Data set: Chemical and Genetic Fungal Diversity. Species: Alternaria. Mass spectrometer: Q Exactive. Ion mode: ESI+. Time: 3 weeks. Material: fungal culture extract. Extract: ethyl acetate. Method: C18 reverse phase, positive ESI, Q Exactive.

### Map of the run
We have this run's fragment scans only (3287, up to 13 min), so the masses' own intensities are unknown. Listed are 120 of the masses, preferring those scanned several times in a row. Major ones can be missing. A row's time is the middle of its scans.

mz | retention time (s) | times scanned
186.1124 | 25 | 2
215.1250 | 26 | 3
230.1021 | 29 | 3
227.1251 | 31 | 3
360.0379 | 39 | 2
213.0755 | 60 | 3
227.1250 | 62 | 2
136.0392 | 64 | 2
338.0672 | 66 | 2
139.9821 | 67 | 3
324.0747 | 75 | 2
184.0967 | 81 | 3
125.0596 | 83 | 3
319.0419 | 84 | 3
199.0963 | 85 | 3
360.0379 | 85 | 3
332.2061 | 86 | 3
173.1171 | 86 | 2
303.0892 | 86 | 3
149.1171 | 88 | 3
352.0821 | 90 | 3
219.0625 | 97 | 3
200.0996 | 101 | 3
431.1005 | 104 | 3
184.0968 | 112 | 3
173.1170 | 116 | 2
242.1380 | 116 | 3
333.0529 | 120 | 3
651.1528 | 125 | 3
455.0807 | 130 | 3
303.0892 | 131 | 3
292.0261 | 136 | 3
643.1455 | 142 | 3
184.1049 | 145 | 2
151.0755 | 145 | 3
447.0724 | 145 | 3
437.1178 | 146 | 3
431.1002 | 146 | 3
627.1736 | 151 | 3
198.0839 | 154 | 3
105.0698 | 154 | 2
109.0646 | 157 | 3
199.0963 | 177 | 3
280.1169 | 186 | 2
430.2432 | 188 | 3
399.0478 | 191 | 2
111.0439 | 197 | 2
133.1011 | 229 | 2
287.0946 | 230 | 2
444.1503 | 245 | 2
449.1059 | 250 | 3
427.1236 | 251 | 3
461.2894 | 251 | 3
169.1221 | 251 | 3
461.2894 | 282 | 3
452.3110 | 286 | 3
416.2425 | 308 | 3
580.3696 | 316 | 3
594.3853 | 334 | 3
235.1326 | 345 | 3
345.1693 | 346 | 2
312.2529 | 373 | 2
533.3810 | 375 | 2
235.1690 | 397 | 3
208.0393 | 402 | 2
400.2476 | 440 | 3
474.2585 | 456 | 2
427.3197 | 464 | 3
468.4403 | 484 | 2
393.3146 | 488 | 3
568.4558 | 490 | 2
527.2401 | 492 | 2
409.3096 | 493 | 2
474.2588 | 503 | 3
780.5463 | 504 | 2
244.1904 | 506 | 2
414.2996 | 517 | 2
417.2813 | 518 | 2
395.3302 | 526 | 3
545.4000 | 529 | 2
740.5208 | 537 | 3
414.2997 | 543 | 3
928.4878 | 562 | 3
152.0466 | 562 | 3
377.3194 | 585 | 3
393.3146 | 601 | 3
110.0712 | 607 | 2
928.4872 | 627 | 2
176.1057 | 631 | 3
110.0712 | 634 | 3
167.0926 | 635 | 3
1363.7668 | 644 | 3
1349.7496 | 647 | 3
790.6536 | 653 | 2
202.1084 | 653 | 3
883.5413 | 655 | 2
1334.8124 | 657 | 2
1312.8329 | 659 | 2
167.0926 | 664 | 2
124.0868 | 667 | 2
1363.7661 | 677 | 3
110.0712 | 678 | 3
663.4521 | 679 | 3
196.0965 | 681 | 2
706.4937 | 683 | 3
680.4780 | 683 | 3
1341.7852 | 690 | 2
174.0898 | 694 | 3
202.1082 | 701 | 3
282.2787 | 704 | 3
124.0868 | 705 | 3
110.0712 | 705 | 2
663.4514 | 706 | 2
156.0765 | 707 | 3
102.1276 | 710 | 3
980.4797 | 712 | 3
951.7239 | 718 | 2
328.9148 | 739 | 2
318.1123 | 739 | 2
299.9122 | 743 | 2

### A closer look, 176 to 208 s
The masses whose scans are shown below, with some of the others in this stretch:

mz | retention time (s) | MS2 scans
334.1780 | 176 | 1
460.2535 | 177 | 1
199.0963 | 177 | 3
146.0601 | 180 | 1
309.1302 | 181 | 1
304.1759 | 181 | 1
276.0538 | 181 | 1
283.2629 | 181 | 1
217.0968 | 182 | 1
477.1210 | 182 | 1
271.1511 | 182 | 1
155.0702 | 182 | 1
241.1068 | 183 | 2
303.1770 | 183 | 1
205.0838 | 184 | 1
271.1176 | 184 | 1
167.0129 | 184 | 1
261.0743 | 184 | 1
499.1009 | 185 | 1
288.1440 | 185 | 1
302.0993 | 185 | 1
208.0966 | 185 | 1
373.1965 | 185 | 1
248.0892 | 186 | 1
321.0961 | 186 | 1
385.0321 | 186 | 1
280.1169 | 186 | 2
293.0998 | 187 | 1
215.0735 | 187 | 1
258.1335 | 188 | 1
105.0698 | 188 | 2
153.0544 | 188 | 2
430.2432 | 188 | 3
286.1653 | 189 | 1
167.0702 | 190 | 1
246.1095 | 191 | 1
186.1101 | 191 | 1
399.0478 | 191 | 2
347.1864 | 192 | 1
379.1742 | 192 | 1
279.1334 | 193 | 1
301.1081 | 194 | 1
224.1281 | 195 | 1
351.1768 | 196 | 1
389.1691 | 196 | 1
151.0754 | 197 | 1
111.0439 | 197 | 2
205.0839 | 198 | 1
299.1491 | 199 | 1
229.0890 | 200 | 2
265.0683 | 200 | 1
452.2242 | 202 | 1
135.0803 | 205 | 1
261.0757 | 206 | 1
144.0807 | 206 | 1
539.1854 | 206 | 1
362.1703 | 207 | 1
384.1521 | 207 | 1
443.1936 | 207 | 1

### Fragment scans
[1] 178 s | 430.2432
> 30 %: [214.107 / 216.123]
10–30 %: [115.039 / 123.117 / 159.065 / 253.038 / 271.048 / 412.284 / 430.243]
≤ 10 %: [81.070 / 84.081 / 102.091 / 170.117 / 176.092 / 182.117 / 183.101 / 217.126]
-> Likely COC(=O)CCC(=O)OCCN1C(C)(C)CC(OC(=O)CCC(=O)OC)CC1(C)C (C21H35NO8, [M+H]+). Confidence 0.73.
Possible structures for C21H35NO8 [M+H]+ (probability):
  COC(=O)CCC(=O)OCCN1C(C)(C)CC(OC(=O)CCC(=O)OC)CC1(C)C: 73%
  not listed: 27%
Peaks:
  m/z 81.070 C6H9+
  m/z 84.081 C5H10N+ tetrahydropyridinium (piperidine type)
  m/z 102.091 C5H12NO+
  m/z 115.039 C5H7O3+ (*C(=O)CCC(=O)OC)
  m/z 123.117 C9H15+
  m/z 159.065 C7H11O4+ (*CCOC(=O)CCC(=O)OC)
  m/z 170.117 C9H16NO2+
  m/z 176.092 C7H14NO4+
  m/z 182.117 C10H16NO2+
  m/z 183.101 C10H15O3+
  m/z 214.107 C10H16NO4+
  m/z 216.123 C10H18NO4+
  m/z 430.243 precursor

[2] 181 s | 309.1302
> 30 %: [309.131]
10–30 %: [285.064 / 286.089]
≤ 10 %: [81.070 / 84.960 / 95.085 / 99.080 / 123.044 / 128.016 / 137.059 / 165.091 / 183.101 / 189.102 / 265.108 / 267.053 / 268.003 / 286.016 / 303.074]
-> Tentative composition C14H22NaO6+. Another ion of the same compound would help confirm this.

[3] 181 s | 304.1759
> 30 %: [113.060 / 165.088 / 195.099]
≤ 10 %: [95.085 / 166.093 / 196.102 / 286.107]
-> Likely C=C(C)C(=O)OCCOCCOCCOC(=O)C(=C)C (C14H22O6, [M+NH4]+). Confidence 0.73.
Possible structures for C14H22O6 [M+NH4]+ (probability):
  C=C(C)C(=O)OCCOCCOCCOC(=O)C(=C)C: 73%
  not listed: 27%
Peaks:
  m/z 95.085 C7H11+
  m/z 113.060 C6H9O2+ (*CCOC(=O)C(=C)C)

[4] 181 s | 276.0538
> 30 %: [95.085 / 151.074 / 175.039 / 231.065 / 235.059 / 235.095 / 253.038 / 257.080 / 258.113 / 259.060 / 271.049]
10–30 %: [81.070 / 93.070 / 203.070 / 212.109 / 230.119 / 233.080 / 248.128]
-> Fragments with one fitting formula: 95.085 C7H11+, 93.070 C7H9+, 81.070 C6H9+.

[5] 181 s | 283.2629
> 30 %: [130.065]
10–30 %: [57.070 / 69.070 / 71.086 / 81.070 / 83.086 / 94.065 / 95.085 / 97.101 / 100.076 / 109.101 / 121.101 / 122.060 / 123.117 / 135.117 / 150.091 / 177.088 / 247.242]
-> Ion formula C18H35O2+; adduct and structure open. Confidence 1.00.
Peaks:
  m/z 57.070 C4H9+
  m/z 69.070 C5H9+
  m/z 71.086 C5H11+
  m/z 81.070 C6H9+
  m/z 83.086 C6H11+
  m/z 95.085 C7H11+
  m/z 97.101 C7H13+
  m/z 109.101 C8H13+
  m/z 121.101 C9H13+
  m/z 123.117 C9H15+
  m/z 135.117 C10H15+
  m/z 247.242 C18H31+

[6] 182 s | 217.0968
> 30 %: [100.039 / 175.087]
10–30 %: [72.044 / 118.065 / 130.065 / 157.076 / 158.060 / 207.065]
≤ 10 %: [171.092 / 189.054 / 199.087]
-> [M+H]+ of C12H12N2O2; best candidate, uncertain: N-Acetyl-beta-oxotryptamine, CC(=O)NCC(=O)c1c[nH]c2ccccc12. Confidence 0.70. Class: Indoles and derivatives.
Possible structures for C12H12N2O2 [M+H]+ (probability):
  N-Acetyl-beta-oxotryptamine, CC(=O)NCC(=O)c1c[nH]c2ccccc12: 70%
  N-[(1S)-1-(1H-indol-3-yl)-2-oxoethyl]acetamide, CC(=O)NC(C=O)c1c[nH]c2ccccc12: 4%
  not listed: 26%
Peaks:
  m/z 72.044 C3H6NO+
  m/z 100.039 C4H6NO2+
  m/z 118.065 C8H8N+
  m/z 130.065 C9H8N+
  m/z 157.076 C10H9N2+
  m/z 158.060 C10H8NO+
  m/z 171.092 C11H11N2+
  m/z 175.087 C10H11N2O+
  m/z 199.087 C12H11N2O+

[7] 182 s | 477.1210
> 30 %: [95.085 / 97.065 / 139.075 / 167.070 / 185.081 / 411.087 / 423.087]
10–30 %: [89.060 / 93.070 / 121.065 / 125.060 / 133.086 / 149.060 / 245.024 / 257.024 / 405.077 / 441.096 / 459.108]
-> Fragments with one fitting formula: 167.070 C9H11O3+, 139.075 C8H11O2+, 133.086 C6H13O3+, 125.060 C7H9O2+, 121.065 C8H9O+, 97.065 C6H9O+, 95.085 C7H11+, 93.070 C7H9+, 89.060 C4H9O2+. Possible markers: 89.060 (polyethylene glycol unit).

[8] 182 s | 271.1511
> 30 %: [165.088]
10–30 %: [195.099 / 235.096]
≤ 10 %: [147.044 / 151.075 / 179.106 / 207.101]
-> Ion formula C10H19N6O3+; adduct and structure open. Another ion of the same compound would help confirm this. Confidence 0.92.
Peaks:
  m/z 165.088 C6H9N6+
  m/z 195.099 C7H11N6O+

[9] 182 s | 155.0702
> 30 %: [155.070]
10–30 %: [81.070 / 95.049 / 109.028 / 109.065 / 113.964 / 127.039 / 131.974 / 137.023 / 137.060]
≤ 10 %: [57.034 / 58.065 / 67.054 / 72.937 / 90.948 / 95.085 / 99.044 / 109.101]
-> Tentative composition C8H11O3+. Confidence 0.59.
Peaks:
  m/z 57.034 C3H5O+
  m/z 67.054 C5H7+
  m/z 81.070 C6H9+
  m/z 95.049 C6H7O+
  m/z 99.044 C5H7O2+
  m/z 109.028 C6H5O2+
  m/z 109.065 C7H9O+
  m/z 127.039 C6H7O3+
  m/z 137.060 C8H9O2+
  m/z 155.070 precursor

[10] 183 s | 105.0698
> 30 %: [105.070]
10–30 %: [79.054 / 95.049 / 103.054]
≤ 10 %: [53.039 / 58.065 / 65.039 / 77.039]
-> Ion formula C8H9+; adduct and structure open.

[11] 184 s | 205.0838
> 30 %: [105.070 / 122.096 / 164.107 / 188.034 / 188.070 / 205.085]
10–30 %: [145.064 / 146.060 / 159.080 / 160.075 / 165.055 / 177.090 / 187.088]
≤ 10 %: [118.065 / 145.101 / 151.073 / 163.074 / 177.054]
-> Tentative composition C10H14NaO3+. A better scan would help confirm this. Some main peaks are unassigned, so the spectrum may be mixed.

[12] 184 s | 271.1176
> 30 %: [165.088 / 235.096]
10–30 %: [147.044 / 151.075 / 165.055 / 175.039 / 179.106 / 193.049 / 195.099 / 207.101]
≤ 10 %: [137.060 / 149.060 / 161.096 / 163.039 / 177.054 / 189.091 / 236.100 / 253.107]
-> Ion C13H19O6+, likely [M+H]+ of C13H18O6; structure open. Confidence 0.98.
Peaks:
  m/z 137.060 C8H9O2+
  m/z 147.044 C9H7O2+
  m/z 149.060 C9H9O2+
  m/z 151.075 C9H11O2+
  m/z 161.096 C11H13O+
  m/z 165.055 C9H9O3+
  m/z 175.039 C10H7O3+
  m/z 177.054 C10H9O3+
  m/z 179.106 C11H15O2+
  m/z 189.091 C12H13O2+
  m/z 193.049 C10H9O4+
  m/z 207.101 C12H15O3+
  m/z 235.096 C13H15O4+
  m/z 253.107 C13H17O5+

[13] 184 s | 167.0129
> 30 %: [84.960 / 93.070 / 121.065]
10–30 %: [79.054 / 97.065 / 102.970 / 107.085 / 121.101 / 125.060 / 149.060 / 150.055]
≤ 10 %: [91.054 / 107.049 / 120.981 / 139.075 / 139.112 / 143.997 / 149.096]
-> Likely inorganic or metal-containing ion. A better scan would help confirm this. Confidence 0.78.

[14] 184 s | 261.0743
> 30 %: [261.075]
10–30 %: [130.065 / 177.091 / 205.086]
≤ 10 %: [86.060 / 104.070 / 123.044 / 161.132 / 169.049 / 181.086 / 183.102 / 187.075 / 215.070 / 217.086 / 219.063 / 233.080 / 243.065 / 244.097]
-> Tentative composition C9H14ClN4O3+. Confidence 0.51.
Peaks:
  m/z 86.060 C4H8NO+
  m/z 104.070 C4H10NO2+
  m/z 177.091 C6H14ClN4+
  m/z 187.075 C7H12ClN4+
  m/z 215.070 C8H12ClN4O+
  m/z 219.063 C7H12ClN4O2+
  m/z 233.080 C8H14ClN4O2+
  m/z 261.075 precursor

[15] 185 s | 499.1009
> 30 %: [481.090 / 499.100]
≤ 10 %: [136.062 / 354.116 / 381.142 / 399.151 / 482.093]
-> Precursor loses H2O to 481.090. Fragments with one fitting formula: 136.062 C5H6N5+.

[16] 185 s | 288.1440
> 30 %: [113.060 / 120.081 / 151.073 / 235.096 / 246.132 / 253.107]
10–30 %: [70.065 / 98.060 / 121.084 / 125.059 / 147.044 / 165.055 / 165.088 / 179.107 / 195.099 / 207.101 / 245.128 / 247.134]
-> Comes out with scan 12, and together they fit one molecule, C13H18O6, as [M+H]+ there and [M+NH4]+ here. That would make the ion C13H22NO6+.
Peaks:
  m/z 113.060 C6H9O2+
  m/z 125.059 C7H9O2+
  m/z 147.044 C9H7O2+
  m/z 179.107 C11H15O2+
  m/z 207.101 C12H15O3+
  m/z 235.096 C13H15O4+
  m/z 253.107 C13H17O5+

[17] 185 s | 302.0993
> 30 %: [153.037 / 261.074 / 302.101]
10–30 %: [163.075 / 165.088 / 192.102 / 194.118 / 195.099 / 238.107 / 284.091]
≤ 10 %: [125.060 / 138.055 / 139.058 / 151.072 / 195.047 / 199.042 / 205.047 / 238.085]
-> Ion C14H17NNaO5+, likely [M+Na]+ of C14H17NO5; structure open. Confidence 0.78.
Peaks:
  m/z 125.060 C7H9O2+
  m/z 138.055 C7H8NO2+
  m/z 163.075 C10H11O2+
  m/z 165.088 C8H14NaO2+
  m/z 192.102 C11H14NO2+
  m/z 194.118 C11H16NO2+
  m/z 205.047 C9H10NaO4+
  m/z 238.107 C12H16NO4+
  m/z 261.074 C12H14NaO5+
  m/z 302.101 precursor

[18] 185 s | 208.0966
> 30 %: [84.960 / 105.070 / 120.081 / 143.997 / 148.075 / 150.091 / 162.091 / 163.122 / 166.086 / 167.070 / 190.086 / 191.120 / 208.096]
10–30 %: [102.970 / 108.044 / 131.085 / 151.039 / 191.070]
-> Ion formula C11H14NO3+; adduct and structure open. Confidence 0.99.
Peaks:
  m/z 105.070 C8H9+
  m/z 108.044 C6H6NO+
  m/z 120.081 C8H10N+
  m/z 131.085 C10H11+
  m/z 148.075 C9H10NO+
  m/z 150.091 C9H12NO+
  m/z 151.039 C8H7O3+
  m/z 162.091 C10H12NO+
  m/z 166.086 C9H12NO2+
  m/z 167.070 C9H11O3+
  m/z 190.086 C11H12NO2+
  m/z 191.070 C11H11O3+
  m/z 208.096 precursor

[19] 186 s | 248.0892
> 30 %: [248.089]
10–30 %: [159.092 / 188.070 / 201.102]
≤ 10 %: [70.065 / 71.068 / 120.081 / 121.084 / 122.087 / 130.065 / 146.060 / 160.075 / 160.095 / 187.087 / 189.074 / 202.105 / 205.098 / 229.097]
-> Ion formula C11H15NNaO4+; adduct and structure open. Another ion of the same compound would help confirm this.

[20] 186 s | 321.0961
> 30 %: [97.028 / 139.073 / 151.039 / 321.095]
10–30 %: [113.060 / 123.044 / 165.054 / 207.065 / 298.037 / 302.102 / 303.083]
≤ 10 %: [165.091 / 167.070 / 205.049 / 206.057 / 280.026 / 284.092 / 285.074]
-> Tentative composition C16H17O7+. Confidence 0.52.
Peaks:
  m/z 97.028 C5H5O2+
  m/z 113.060 C6H9O2+
  m/z 123.044 C7H7O2+
  m/z 151.039 C8H7O3+
  m/z 165.054 C9H9O3+
  m/z 165.091 C10H13O2+
  m/z 167.070 C9H11O3+
  m/z 205.049 C11H9O4+
  m/z 207.065 C11H11O4+
  m/z 321.095 precursor

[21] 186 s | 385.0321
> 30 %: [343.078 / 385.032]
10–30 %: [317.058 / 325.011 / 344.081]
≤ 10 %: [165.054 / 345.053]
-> Tentative composition C14H16Cl2N2NaO5+. Another ion of the same compound would help confirm this.

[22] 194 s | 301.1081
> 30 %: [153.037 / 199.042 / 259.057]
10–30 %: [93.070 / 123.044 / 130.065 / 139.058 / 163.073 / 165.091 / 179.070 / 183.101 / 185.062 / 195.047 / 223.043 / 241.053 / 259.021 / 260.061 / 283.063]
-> Fragments with one fitting formula: 130.065 C9H8N+, 123.044 C7H7O2+, 93.070 C7H9+.

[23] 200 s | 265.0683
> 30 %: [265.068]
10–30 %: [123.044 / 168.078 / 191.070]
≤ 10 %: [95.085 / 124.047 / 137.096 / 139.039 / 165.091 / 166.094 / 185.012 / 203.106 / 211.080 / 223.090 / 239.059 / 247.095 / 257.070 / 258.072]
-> Tentative composition C11H14NaO6+. Another ion of the same compound would help confirm this. Confidence 0.61.
Peaks:
  m/z 95.085 C7H11+
  m/z 123.044 C7H7O2+
  m/z 137.096 C9H13O+
  m/z 139.039 C7H7O3+
  m/z 168.078 C9H12O3+•
  m/z 191.070 C11H11O3+
  m/z 265.068 precursor

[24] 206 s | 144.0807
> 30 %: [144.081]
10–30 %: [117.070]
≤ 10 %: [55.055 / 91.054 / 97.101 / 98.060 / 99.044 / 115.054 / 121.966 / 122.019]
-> Ion formula C10H10N+; adduct and structure open. Confidence 1.00.
Peaks:
  m/z 55.055 C4H7+
  m/z 91.054 C7H7+
  m/z 115.054 C9H7+
  m/z 117.070 C9H9+
  m/z 144.081 precursor

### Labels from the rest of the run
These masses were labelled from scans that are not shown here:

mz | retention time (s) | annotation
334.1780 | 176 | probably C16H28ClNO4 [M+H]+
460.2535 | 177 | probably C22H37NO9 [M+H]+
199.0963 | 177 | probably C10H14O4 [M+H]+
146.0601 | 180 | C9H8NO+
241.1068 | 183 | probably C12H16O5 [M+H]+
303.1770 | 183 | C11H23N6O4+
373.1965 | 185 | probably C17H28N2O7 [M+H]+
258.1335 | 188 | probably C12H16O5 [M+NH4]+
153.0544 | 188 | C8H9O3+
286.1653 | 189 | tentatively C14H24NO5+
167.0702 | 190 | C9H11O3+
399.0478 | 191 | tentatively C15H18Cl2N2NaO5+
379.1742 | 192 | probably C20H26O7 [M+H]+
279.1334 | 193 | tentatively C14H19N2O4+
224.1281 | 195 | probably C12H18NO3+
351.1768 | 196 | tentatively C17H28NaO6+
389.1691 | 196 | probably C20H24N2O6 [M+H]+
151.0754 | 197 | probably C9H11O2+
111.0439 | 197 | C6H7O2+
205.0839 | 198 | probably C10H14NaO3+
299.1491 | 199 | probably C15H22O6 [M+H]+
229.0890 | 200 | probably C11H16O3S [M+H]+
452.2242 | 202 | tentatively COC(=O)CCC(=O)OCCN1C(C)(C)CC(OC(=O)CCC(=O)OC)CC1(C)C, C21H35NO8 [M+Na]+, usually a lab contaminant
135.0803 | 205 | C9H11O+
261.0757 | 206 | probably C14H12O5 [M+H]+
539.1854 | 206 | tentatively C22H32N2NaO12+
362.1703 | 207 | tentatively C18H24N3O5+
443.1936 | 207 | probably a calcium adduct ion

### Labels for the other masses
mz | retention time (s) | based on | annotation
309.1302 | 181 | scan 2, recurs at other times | tentatively C14H22NaO6+ (perhaps background, or a peak's tail)
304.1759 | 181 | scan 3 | likely C=C(C)C(=O)OCCOCCOCCOC(=O)C(=C)C, C14H22O6 [M+NH4]+, usually a lab contaminant
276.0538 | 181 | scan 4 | not assigned
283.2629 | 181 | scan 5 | C18H35O2+
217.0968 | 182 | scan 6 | tentatively N-Acetyl-beta-oxotryptamine, C12H12N2O2 [M+H]+
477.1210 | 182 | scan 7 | not assigned
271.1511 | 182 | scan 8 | probably C10H19N6O3+
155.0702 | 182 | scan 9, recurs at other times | tentatively C8H11O3+ (perhaps background, or a peak's tail)
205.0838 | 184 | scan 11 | tentatively C10H14NaO3+ (the spectrum may be mixed)
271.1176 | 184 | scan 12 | probably C13H18O6 [M+H]+
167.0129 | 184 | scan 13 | probably an inorganic or metal-containing ion
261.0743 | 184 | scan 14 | tentatively C9H14ClN4O3+
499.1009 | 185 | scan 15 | not assigned
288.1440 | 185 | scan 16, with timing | probably [M+NH4]+ of the molecule that gives 271.1176 (C13H18O6)
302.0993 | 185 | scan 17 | probably C14H17NO5 [M+Na]+
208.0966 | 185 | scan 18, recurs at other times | C11H14NO3+ (perhaps background, or a peak's tail)
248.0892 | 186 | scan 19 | probably C11H15NNaO4+
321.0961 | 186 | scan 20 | tentatively C16H17O7+
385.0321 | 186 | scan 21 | tentatively C14H16Cl2N2NaO5+
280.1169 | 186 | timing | probably [M+H]+ of the molecule that gives 302.0993 (C14H17NO5)
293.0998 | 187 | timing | probably [M+Na]+ of the molecule that gives 271.1176 (C13H18O6)
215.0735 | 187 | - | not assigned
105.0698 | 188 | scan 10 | probably C8H9+
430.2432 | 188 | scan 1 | likely COC(=O)CCC(=O)OCCN1C(C)(C)CC(OC(=O)CCC(=O)OC)CC1(C)C, C21H35NO8 [M+H]+, usually a lab contaminant
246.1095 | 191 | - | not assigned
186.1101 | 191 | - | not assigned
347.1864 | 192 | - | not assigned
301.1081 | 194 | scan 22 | not assigned
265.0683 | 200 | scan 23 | tentatively C11H14NaO6+
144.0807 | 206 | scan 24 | C10H10N+
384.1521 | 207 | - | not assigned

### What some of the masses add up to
- At 184 s, 3 masses probably come from one molecule, C13H18O6: 271.1176 [M+H]+, 293.0998 [M+Na]+ and 288.1440 [M+NH4]+.
- At 185 s, 2 masses probably come from one molecule, C14H17NO5: 302.0993 [M+Na]+ and 280.1169 [M+H]+.